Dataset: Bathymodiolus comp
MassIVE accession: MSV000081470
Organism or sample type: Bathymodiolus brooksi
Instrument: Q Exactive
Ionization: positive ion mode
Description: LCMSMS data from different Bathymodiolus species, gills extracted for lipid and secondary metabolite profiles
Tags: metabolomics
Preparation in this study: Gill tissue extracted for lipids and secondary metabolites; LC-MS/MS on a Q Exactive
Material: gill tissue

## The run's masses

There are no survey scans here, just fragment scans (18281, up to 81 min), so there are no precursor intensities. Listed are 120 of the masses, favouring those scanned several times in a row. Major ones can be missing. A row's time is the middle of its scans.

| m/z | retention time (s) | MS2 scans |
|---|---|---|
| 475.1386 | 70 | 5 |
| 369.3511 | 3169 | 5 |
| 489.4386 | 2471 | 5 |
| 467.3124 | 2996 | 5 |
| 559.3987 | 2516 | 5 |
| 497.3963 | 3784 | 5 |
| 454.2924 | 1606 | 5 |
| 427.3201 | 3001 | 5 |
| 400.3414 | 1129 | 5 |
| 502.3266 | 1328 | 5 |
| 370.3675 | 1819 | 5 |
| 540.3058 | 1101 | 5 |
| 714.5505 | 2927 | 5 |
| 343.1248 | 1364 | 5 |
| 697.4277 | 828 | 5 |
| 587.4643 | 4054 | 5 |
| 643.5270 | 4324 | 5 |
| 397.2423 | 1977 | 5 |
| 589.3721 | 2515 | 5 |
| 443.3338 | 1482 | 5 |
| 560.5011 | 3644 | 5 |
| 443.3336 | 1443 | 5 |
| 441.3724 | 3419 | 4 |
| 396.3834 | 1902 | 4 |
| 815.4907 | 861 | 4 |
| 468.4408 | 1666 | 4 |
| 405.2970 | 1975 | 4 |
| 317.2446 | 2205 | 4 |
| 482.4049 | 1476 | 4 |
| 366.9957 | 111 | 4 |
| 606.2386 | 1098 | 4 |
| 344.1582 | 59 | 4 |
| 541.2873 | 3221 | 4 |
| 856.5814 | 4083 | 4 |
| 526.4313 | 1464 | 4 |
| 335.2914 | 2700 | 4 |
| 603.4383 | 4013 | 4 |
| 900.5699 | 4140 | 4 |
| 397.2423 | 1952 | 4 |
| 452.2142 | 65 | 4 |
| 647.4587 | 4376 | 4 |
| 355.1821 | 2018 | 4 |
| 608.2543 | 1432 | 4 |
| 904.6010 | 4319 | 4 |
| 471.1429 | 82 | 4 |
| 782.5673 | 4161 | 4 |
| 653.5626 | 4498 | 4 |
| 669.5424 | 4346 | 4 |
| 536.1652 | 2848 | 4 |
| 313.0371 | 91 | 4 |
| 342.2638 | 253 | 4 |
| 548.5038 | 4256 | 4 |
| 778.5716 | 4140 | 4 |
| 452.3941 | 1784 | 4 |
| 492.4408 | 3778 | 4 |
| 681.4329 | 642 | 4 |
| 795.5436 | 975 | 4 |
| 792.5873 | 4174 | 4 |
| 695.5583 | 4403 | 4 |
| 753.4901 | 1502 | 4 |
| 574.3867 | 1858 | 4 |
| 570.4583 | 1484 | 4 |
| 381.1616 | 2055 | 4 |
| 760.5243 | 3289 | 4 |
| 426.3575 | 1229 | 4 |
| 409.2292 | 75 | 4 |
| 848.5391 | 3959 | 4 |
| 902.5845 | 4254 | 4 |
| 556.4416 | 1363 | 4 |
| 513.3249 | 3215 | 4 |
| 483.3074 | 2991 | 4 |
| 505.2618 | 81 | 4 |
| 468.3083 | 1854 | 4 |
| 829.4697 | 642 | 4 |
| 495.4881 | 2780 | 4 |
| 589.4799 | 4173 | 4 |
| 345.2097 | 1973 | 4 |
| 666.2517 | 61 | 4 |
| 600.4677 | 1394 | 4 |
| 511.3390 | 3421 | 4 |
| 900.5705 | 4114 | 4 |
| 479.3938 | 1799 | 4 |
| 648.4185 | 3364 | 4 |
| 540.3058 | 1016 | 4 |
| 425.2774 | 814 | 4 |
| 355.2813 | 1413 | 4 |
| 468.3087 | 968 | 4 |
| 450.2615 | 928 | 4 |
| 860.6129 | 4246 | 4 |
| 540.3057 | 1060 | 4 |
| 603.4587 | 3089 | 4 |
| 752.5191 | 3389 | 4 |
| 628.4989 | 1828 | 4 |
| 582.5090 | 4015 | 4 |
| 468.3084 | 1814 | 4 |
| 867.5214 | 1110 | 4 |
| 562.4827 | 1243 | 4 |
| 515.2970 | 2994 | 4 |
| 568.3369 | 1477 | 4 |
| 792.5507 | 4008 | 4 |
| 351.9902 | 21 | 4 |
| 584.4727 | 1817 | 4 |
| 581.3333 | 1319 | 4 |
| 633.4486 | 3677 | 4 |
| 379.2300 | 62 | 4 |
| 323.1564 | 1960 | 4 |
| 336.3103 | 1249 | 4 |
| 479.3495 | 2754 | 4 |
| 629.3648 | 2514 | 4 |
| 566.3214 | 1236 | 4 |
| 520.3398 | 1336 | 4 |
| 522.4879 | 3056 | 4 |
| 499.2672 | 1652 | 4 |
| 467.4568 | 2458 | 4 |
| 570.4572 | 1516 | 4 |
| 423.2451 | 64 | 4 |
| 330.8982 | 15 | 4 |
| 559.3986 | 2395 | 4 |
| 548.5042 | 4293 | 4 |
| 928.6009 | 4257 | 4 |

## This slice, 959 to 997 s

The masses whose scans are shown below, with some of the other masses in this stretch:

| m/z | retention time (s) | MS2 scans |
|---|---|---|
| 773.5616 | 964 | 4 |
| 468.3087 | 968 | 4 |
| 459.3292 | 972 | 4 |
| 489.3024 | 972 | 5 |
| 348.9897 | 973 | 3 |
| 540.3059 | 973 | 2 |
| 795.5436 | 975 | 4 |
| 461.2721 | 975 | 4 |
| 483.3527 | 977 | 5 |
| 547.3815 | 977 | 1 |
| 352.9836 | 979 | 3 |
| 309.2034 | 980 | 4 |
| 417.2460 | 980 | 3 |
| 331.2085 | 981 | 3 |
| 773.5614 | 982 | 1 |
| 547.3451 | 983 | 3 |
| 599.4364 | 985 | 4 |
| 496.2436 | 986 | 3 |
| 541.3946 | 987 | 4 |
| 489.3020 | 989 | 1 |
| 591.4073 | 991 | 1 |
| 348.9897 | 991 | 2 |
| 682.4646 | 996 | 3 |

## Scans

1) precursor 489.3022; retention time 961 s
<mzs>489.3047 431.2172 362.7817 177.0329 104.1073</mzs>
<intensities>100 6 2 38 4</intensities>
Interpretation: Best ion formula, uncertain: C23H46NaO9+. Another ion of the same compound would help confirm this.

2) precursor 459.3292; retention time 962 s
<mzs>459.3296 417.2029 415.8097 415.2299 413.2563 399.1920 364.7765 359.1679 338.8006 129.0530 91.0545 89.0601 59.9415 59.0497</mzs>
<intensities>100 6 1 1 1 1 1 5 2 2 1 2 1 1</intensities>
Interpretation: Best ion formula, uncertain: C23H48NaO7+. A better scan would help confirm this.

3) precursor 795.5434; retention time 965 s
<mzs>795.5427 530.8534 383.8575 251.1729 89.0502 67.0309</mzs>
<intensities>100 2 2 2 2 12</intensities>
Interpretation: Best ion formula, uncertain: C39H80NaO14+. Another ion of the same compound would help confirm this.

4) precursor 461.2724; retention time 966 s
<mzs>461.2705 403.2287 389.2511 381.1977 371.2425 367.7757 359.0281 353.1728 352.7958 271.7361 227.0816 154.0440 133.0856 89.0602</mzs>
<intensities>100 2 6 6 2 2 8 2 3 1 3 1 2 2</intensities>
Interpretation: Likely siloxane background ion. A better scan would help confirm this.

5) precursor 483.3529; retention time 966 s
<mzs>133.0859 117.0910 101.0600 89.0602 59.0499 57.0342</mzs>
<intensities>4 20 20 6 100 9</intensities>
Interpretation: Tentatively PPG (8), CC(O)COC(C)COC(C)COC(C)COC(C)COC(C)COC(C)COC(C)CO (C24H50O9, [M+H]+). Class: Organooxygen compounds.
Peaks: m/z 133.0859 C6H13O3+; m/z 117.0910 C6H13O2+; m/z 101.0600 C5H9O2+; m/z 89.0602 C4H9O2+; m/z 59.0499 C3H7O+; m/z 57.0342 C3H5O+
Possible structures for C24H50O9 [M+H]+ (probability): 58% PPG (8), CC(O)COC(C)COC(C)COC(C)COC(C)COC(C)COC(C)COC(C)CO; 42% other

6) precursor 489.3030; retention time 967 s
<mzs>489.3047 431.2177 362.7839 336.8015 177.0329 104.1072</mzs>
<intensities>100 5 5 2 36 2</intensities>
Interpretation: Ion formula C23H46NaO9+; adduct and structure open. Another ion of the same compound would help confirm this.

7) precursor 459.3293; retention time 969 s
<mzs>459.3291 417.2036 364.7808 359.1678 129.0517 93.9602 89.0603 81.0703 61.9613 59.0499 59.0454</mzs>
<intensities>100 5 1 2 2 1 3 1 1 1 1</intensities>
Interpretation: Best ion formula, uncertain: C23H48NaO7+. A better scan would help confirm this.

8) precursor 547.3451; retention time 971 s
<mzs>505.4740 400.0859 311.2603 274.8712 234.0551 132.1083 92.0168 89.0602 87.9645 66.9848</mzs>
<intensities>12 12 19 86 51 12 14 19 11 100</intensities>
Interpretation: Ion formula C26H52NaO10+; adduct and structure open. Another ion of the same compound would help confirm this.

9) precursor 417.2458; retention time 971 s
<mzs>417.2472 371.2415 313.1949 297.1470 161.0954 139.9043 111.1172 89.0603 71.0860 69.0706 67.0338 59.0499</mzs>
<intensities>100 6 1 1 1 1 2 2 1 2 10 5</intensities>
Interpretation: Precursor loses CH2O2 to 371.2415. Fragments with one fitting formula: 111.1172 C8H15+, 89.0603 C4H9O2+, 71.0860 C5H11+, 69.0706 C5H9+. Possible markers: 89.0603 (polyethylene glycol unit).

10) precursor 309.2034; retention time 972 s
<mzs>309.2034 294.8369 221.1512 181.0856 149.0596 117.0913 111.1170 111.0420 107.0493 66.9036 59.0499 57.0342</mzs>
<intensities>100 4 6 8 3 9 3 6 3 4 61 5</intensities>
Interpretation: Tentatively 2,2,4-Trimethyl-1,3-pentadienol diisobutyrate, CC(C)C(=O)OCC(C)(C)C(OC(=O)C(C)C)C(C)C (C16H30O4, [M+Na]+).
Peaks: m/z 309.2034 C16H30NaO4+ precursor; m/z 221.1512 C12H22NaO2+ (C4H8O2 lost); m/z 117.0913 C6H13O2+; m/z 111.1170 C8H15+; m/z 111.0420 C4H8NaO2+; m/z 107.0493 C7H7O+; m/z 59.0499 C3H7O+; m/z 57.0342 C3H5O+
Possible structures for C16H30O4 [M+Na]+ (probability): 52% 2,2,4-Trimethyl-1,3-pentadienol diisobutyrate, CC(C)C(=O)OCC(C)(C)C(OC(=O)C(C)C)C(C)C; 48% other

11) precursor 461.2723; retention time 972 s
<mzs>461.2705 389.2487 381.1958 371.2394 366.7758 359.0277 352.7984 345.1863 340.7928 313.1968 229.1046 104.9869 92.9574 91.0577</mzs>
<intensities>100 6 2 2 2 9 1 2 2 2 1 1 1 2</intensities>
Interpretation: Likely siloxane background ion. A better scan would help confirm this.

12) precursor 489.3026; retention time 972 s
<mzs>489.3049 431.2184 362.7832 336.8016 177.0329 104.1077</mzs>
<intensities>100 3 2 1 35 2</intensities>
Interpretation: Ion formula C23H46NaO9+; adduct and structure open. Another ion of the same compound would help confirm this.

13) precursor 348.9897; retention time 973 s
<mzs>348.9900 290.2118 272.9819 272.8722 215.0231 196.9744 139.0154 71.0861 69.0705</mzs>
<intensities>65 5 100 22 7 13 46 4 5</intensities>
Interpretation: [M+Na]+ of C9H18Cl3O4P; probably Tris(1-chloro-2-propyl)phosphate, CC(CCl)OP(=O)(OC(C)CCl)OC(C)CCl or a near isomer. Class: Organic phosphoric acids and derivatives.
Peaks: m/z 348.9900 C9H18Cl3NaO4P+ precursor; m/z 272.9819 C6H13Cl2NaO4P+ (C3H5Cl lost); m/z 215.0231 C6H13ClO4P+; m/z 71.0861 C5H11+; m/z 69.0705 C5H9+
Possible structures for C9H18Cl3O4P [M+Na]+ (probability): 47% Tris(1-chloro-2-propyl)phosphate, CC(CCl)OP(=O)(OC(C)CCl)OC(C)CCl; 9% Tris(3-chloropropyl) phosphate, O=P(OCCCCl)(OCCCCl)OCCCCl; 6% Tris(2-chloropropyl) phosphate, CC(Cl)COP(=O)(OCC(C)Cl)OCC(C)Cl; 5% bis(1-chloropropan-2-yl) 2-chloropropyl phosphate, CC(Cl)COP(=O)(OC(C)CCl)OC(C)CCl; 33% other

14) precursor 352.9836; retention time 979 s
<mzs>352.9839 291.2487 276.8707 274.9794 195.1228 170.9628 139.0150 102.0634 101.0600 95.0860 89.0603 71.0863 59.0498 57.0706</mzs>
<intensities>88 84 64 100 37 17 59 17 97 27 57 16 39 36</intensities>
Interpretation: Fragments with one fitting formula: 101.0600 C5H9O2+, 95.0860 C7H11+, 89.0603 C4H9O2+. Possible markers: 89.0603 (polyethylene glycol unit).

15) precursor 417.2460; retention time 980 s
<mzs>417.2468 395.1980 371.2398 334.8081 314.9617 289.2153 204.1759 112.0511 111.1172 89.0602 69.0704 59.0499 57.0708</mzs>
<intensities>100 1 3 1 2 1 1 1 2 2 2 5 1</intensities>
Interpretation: Fragments with one fitting formula: 112.0511 C4H6N3O+, 111.1172 C8H15+, 89.0602 C4H9O2+, 69.0704 C5H9+. Possible markers: 89.0602 (polyethylene glycol unit).

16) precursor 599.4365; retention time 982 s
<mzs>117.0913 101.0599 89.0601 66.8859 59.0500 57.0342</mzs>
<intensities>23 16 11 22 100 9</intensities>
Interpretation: Tentatively CC(O)COC(C)COC(C)COC(C)COC(C)COCC(C)OCC(C)OCC(C)OCC(C)OCC(C)O or a related isomer (C30H62O11, [M+H]+). Class: Organooxygen compounds.
Peaks: m/z 117.0913 C6H13O2+; m/z 101.0599 C5H9O2+; m/z 89.0601 C4H9O2+; m/z 59.0500 C3H7O+; m/z 57.0342 C3H5O+

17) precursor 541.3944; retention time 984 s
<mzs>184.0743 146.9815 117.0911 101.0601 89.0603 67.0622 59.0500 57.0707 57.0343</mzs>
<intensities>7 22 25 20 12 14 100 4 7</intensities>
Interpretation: [M+H]+ of C27H56O10; probably PPG (9), CC(O)COC(C)COC(C)COC(C)COC(C)COC(C)COC(C)COC(C)COC(C)CO or a near isomer. Class: Organooxygen compounds.
Peaks: m/z 117.0911 C6H13O2+; m/z 101.0601 C5H9O2+; m/z 89.0603 C4H9O2+; m/z 59.0500 C3H7O+; m/z 57.0707 C4H9+; m/z 57.0343 C3H5O+
Possible structures for C27H56O10 [M+H]+ (probability): 44% PPG (9), CC(O)COC(C)COC(C)COC(C)COC(C)COC(C)COC(C)COC(C)COC(C)CO; 56% other

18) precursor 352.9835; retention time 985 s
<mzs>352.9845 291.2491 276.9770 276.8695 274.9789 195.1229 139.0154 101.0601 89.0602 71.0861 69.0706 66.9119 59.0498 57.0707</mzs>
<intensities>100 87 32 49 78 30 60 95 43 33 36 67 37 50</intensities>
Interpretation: Fragments with one fitting formula: 101.0601 C5H9O2+, 89.0602 C4H9O2+, 71.0861 C5H11+, 69.0706 C5H9+, 59.0498 C3H7O+. Possible markers: 89.0602 (polyethylene glycol unit).

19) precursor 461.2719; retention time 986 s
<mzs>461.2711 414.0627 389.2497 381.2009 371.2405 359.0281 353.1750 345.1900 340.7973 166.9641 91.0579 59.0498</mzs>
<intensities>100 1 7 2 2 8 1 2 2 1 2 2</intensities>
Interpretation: Likely siloxane background ion. A better scan would help confirm this.

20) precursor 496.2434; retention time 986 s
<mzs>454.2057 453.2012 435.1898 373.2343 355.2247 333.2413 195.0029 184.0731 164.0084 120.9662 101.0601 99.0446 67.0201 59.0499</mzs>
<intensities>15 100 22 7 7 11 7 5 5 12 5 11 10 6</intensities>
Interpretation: Ion C23H40NNaO7P+, likely [M+Na]+ of C23H40NO7P; structure open. Class: Glycerophospholipids.
Peaks: m/z 453.2012 C21H35NaO7P+ (C2H5N lost); m/z 355.2247 C21H32NaO3+; m/z 333.2413 C19H34NaO3+; m/z 195.0029 C3H9NaO6P+; m/z 164.0084 C2H8NNaO4P+; m/z 101.0601 C5H9O2+; m/z 99.0446 C5H7O2+; m/z 59.0499 C3H7O+

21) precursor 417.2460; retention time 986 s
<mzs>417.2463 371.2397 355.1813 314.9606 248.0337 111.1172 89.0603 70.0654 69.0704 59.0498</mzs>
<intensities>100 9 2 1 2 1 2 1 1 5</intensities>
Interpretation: Fragments with one fitting formula: 111.1172 C8H15+, 89.0603 C4H9O2+, 70.0654 C4H8N+, 69.0704 C5H9+. Possible markers: 89.0603 (polyethylene glycol unit).

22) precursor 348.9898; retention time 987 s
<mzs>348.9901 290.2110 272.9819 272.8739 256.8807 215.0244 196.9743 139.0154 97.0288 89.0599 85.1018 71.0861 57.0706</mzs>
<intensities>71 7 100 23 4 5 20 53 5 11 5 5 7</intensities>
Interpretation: [M+Na]+ of C9H18Cl3O4P; probably Tris(1-chloro-2-propyl)phosphate, CC(CCl)OP(=O)(OC(C)CCl)OC(C)CCl or a near isomer. Class: Organic phosphoric acids and derivatives.
Peaks: m/z 348.9901 C9H18Cl3NaO4P+ precursor; m/z 272.9819 C6H13Cl2NaO4P+ (C3H5Cl lost); m/z 85.1018 C6H13+; m/z 71.0861 C5H11+; m/z 57.0706 C4H9+
Possible structures for C9H18Cl3O4P [M+Na]+ (probability): 47% Tris(1-chloro-2-propyl)phosphate, CC(CCl)OP(=O)(OC(C)CCl)OC(C)CCl; 9% Tris(3-chloropropyl) phosphate, O=P(OCCCCl)(OCCCCl)OCCCCl; 6% Tris(2-chloropropyl) phosphate, CC(Cl)COP(=O)(OCC(C)Cl)OCC(C)Cl; 5% bis(1-chloropropan-2-yl) 2-chloropropyl phosphate, CC(Cl)COP(=O)(OC(C)CCl)OC(C)CCl; 33% other

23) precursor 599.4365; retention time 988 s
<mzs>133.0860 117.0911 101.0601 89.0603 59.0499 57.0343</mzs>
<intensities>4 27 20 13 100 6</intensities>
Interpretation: Tentatively CC(O)COC(C)COC(C)COC(C)COC(C)COCC(C)OCC(C)OCC(C)OCC(C)OCC(C)O or a related isomer (C30H62O11, [M+H]+). Class: Organooxygen compounds.
Peaks: m/z 133.0860 C6H13O3+; m/z 117.0911 C6H13O2+; m/z 101.0601 C5H9O2+; m/z 89.0603 C4H9O2+; m/z 59.0499 C3H7O+; m/z 57.0343 C3H5O+

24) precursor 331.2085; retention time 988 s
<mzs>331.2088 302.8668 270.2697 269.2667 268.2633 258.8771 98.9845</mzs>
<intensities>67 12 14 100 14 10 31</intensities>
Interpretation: Ion formula C15H32NaO6+; adduct and structure open. Another ion of the same compound would help confirm this. Some main peaks are unassigned, so the spectrum may be mixed.

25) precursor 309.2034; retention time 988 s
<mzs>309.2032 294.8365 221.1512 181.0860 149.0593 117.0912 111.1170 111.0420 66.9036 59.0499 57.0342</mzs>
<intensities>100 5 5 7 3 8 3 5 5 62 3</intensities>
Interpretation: Tentatively 2,2,4-Trimethyl-1,3-pentadienol diisobutyrate, CC(C)C(=O)OCC(C)(C)C(OC(=O)C(C)C)C(C)C (C16H30O4, [M+Na]+).
Peaks: m/z 309.2032 C16H30NaO4+ precursor; m/z 221.1512 C12H22NaO2+ (C4H8O2 lost); m/z 117.0912 C6H13O2+; m/z 111.1170 C8H15+; m/z 111.0420 C4H8NaO2+; m/z 59.0499 C3H7O+; m/z 57.0342 C3H5O+
Possible structures for C16H30O4 [M+Na]+ (probability): 52% 2,2,4-Trimethyl-1,3-pentadienol diisobutyrate, CC(C)C(=O)OCC(C)(C)C(OC(=O)C(C)C)C(C)C; 48% other

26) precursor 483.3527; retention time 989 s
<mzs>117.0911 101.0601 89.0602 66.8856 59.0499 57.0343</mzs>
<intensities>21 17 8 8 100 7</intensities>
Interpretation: Tentatively PPG (8), CC(O)COC(C)COC(C)COC(C)COC(C)COC(C)COC(C)COC(C)CO (C24H50O9, [M+H]+). Class: Organooxygen compounds.
Peaks: m/z 117.0911 C6H13O2+; m/z 101.0601 C5H9O2+; m/z 89.0602 C4H9O2+; m/z 59.0499 C3H7O+; m/z 57.0343 C3H5O+
Possible structures for C24H50O9 [M+H]+ (probability): 57% PPG (8), CC(O)COC(C)COC(C)COC(C)COC(C)COC(C)COC(C)COC(C)CO; 43% other

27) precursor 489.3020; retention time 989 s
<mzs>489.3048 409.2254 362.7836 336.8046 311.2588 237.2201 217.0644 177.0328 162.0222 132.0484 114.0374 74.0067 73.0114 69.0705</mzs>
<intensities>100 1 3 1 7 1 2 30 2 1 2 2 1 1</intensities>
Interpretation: Best ion formula, uncertain: C23H46NaO9+. Another ion of the same compound would help confirm this.

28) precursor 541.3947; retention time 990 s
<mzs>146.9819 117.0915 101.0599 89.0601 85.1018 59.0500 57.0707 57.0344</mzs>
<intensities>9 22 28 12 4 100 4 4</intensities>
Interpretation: Tentatively PPG (9), CC(O)COC(C)COC(C)COC(C)COC(C)COC(C)COC(C)COC(C)COC(C)CO (C27H56O10, [M+H]+). Class: Organooxygen compounds.
Peaks: m/z 117.0915 C6H13O2+; m/z 101.0599 C5H9O2+; m/z 89.0601 C4H9O2+; m/z 85.1018 C6H13+; m/z 59.0500 C3H7O+; m/z 57.0707 C4H9+; m/z 57.0344 C3H5O+
Possible structures for C27H56O10 [M+H]+ (probability): 70% PPG (9), CC(O)COC(C)COC(C)COC(C)COC(C)COC(C)COC(C)COC(C)COC(C)CO; 30% other

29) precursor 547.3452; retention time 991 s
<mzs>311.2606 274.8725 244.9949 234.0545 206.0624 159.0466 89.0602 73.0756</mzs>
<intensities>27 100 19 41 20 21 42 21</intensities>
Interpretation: Ion formula C26H52NaO10+; adduct and structure open. Another ion of the same compound would help confirm this.

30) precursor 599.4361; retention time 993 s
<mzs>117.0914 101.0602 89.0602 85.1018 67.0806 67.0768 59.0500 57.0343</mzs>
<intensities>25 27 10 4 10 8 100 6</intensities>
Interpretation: Tentatively CC(O)COC(C)COC(C)COC(C)COC(C)COCC(C)OCC(C)OCC(C)OCC(C)OCC(C)O or a related isomer (C30H62O11, [M+H]+). Class: Organooxygen compounds.
Peaks: m/z 117.0914 C6H13O2+; m/z 101.0602 C5H9O2+; m/z 89.0602 C4H9O2+; m/z 85.1018 C6H13+; m/z 59.0500 C3H7O+; m/z 57.0343 C3H5O+

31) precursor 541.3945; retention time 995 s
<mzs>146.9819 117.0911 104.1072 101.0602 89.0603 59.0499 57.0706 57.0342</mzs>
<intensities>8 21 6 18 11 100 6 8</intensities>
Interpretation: [M+H]+ of C27H56O10; probably PPG (9), CC(O)COC(C)COC(C)COC(C)COC(C)COC(C)COC(C)COC(C)COC(C)CO or a near isomer. Class: Organooxygen compounds.
Peaks: m/z 117.0911 C6H13O2+; m/z 101.0602 C5H9O2+; m/z 89.0603 C4H9O2+; m/z 59.0499 C3H7O+; m/z 57.0706 C4H9+; m/z 57.0342 C3H5O+
Possible structures for C27H56O10 [M+H]+ (probability): 44% PPG (9), CC(O)COC(C)COC(C)COC(C)COC(C)COC(C)COC(C)COC(C)COC(C)CO; 56% other

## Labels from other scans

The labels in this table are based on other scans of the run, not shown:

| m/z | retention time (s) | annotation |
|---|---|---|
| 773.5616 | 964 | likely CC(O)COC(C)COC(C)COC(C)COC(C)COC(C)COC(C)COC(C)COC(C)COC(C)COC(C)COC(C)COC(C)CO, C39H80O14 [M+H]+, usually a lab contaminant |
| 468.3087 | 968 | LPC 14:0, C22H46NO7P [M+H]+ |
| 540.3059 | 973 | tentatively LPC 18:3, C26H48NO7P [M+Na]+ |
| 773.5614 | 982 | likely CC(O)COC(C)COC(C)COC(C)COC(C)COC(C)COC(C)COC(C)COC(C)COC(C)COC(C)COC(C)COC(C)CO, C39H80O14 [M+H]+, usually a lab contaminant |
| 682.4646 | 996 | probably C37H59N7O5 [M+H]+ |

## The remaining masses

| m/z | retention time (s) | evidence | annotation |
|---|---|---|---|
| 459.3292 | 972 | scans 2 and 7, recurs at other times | tentatively C23H48NaO7+ (perhaps background, or a peak's tail) |
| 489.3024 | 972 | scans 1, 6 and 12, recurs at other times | tentatively C23H46NaO9+ (perhaps background, or a peak's tail) |
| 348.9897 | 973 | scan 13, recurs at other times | likely Tris(1-chloro-2-propyl)phosphate or an isomer, C9H18Cl3O4P [M+Na]+, usually a lab contaminant (perhaps background, or a peak's tail) |
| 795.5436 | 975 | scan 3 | tentatively C39H80NaO14+ |
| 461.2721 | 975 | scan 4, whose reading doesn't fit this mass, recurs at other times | unlabelled (perhaps background, or a peak's tail) |
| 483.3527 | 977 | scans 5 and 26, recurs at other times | tentatively PPG (8), C24H50O9 [M+H]+, usually a lab contaminant (perhaps background, or a peak's tail) |
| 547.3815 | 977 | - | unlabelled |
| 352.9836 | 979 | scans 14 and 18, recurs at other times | unlabelled (perhaps background, or a peak's tail) |
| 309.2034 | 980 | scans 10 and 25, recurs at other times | tentatively 2,2,4-Trimethyl-1,3-pentadienol diisobutyrate, C16H30O4 [M+Na]+, usually a lab contaminant (perhaps background, or a peak's tail) |
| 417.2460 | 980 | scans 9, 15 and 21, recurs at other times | unlabelled (perhaps background, or a peak's tail) |
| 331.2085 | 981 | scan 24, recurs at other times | probably C15H32NaO6+ (the spectrum may be mixed) (perhaps background, or a peak's tail) |
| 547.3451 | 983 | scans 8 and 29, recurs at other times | probably C26H52NaO10+ (perhaps background, or a peak's tail) |
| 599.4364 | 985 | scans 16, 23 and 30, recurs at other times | tentatively CC(O)COC(C)COC(C)COC(C)COC(C)COCC(C)OCC(C)OCC(C)OCC(C)OCC(C)O or an isomer, C30H62O11 [M+H]+, usually a lab contaminant (perhaps background, or a peak's tail) |
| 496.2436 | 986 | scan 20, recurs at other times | probably C23H40NO7P [M+Na]+ (perhaps background, or a peak's tail) |
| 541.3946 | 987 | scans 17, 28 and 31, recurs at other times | likely PPG (9) or an isomer, C27H56O10 [M+H]+, usually a lab contaminant (perhaps background, or a peak's tail) |
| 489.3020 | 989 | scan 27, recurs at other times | tentatively C23H46NaO9+ (perhaps background, or a peak's tail) |
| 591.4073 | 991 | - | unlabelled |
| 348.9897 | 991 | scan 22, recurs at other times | likely Tris(1-chloro-2-propyl)phosphate or an isomer, C9H18Cl3O4P [M+Na]+, usually a lab contaminant (perhaps background, or a peak's tail) |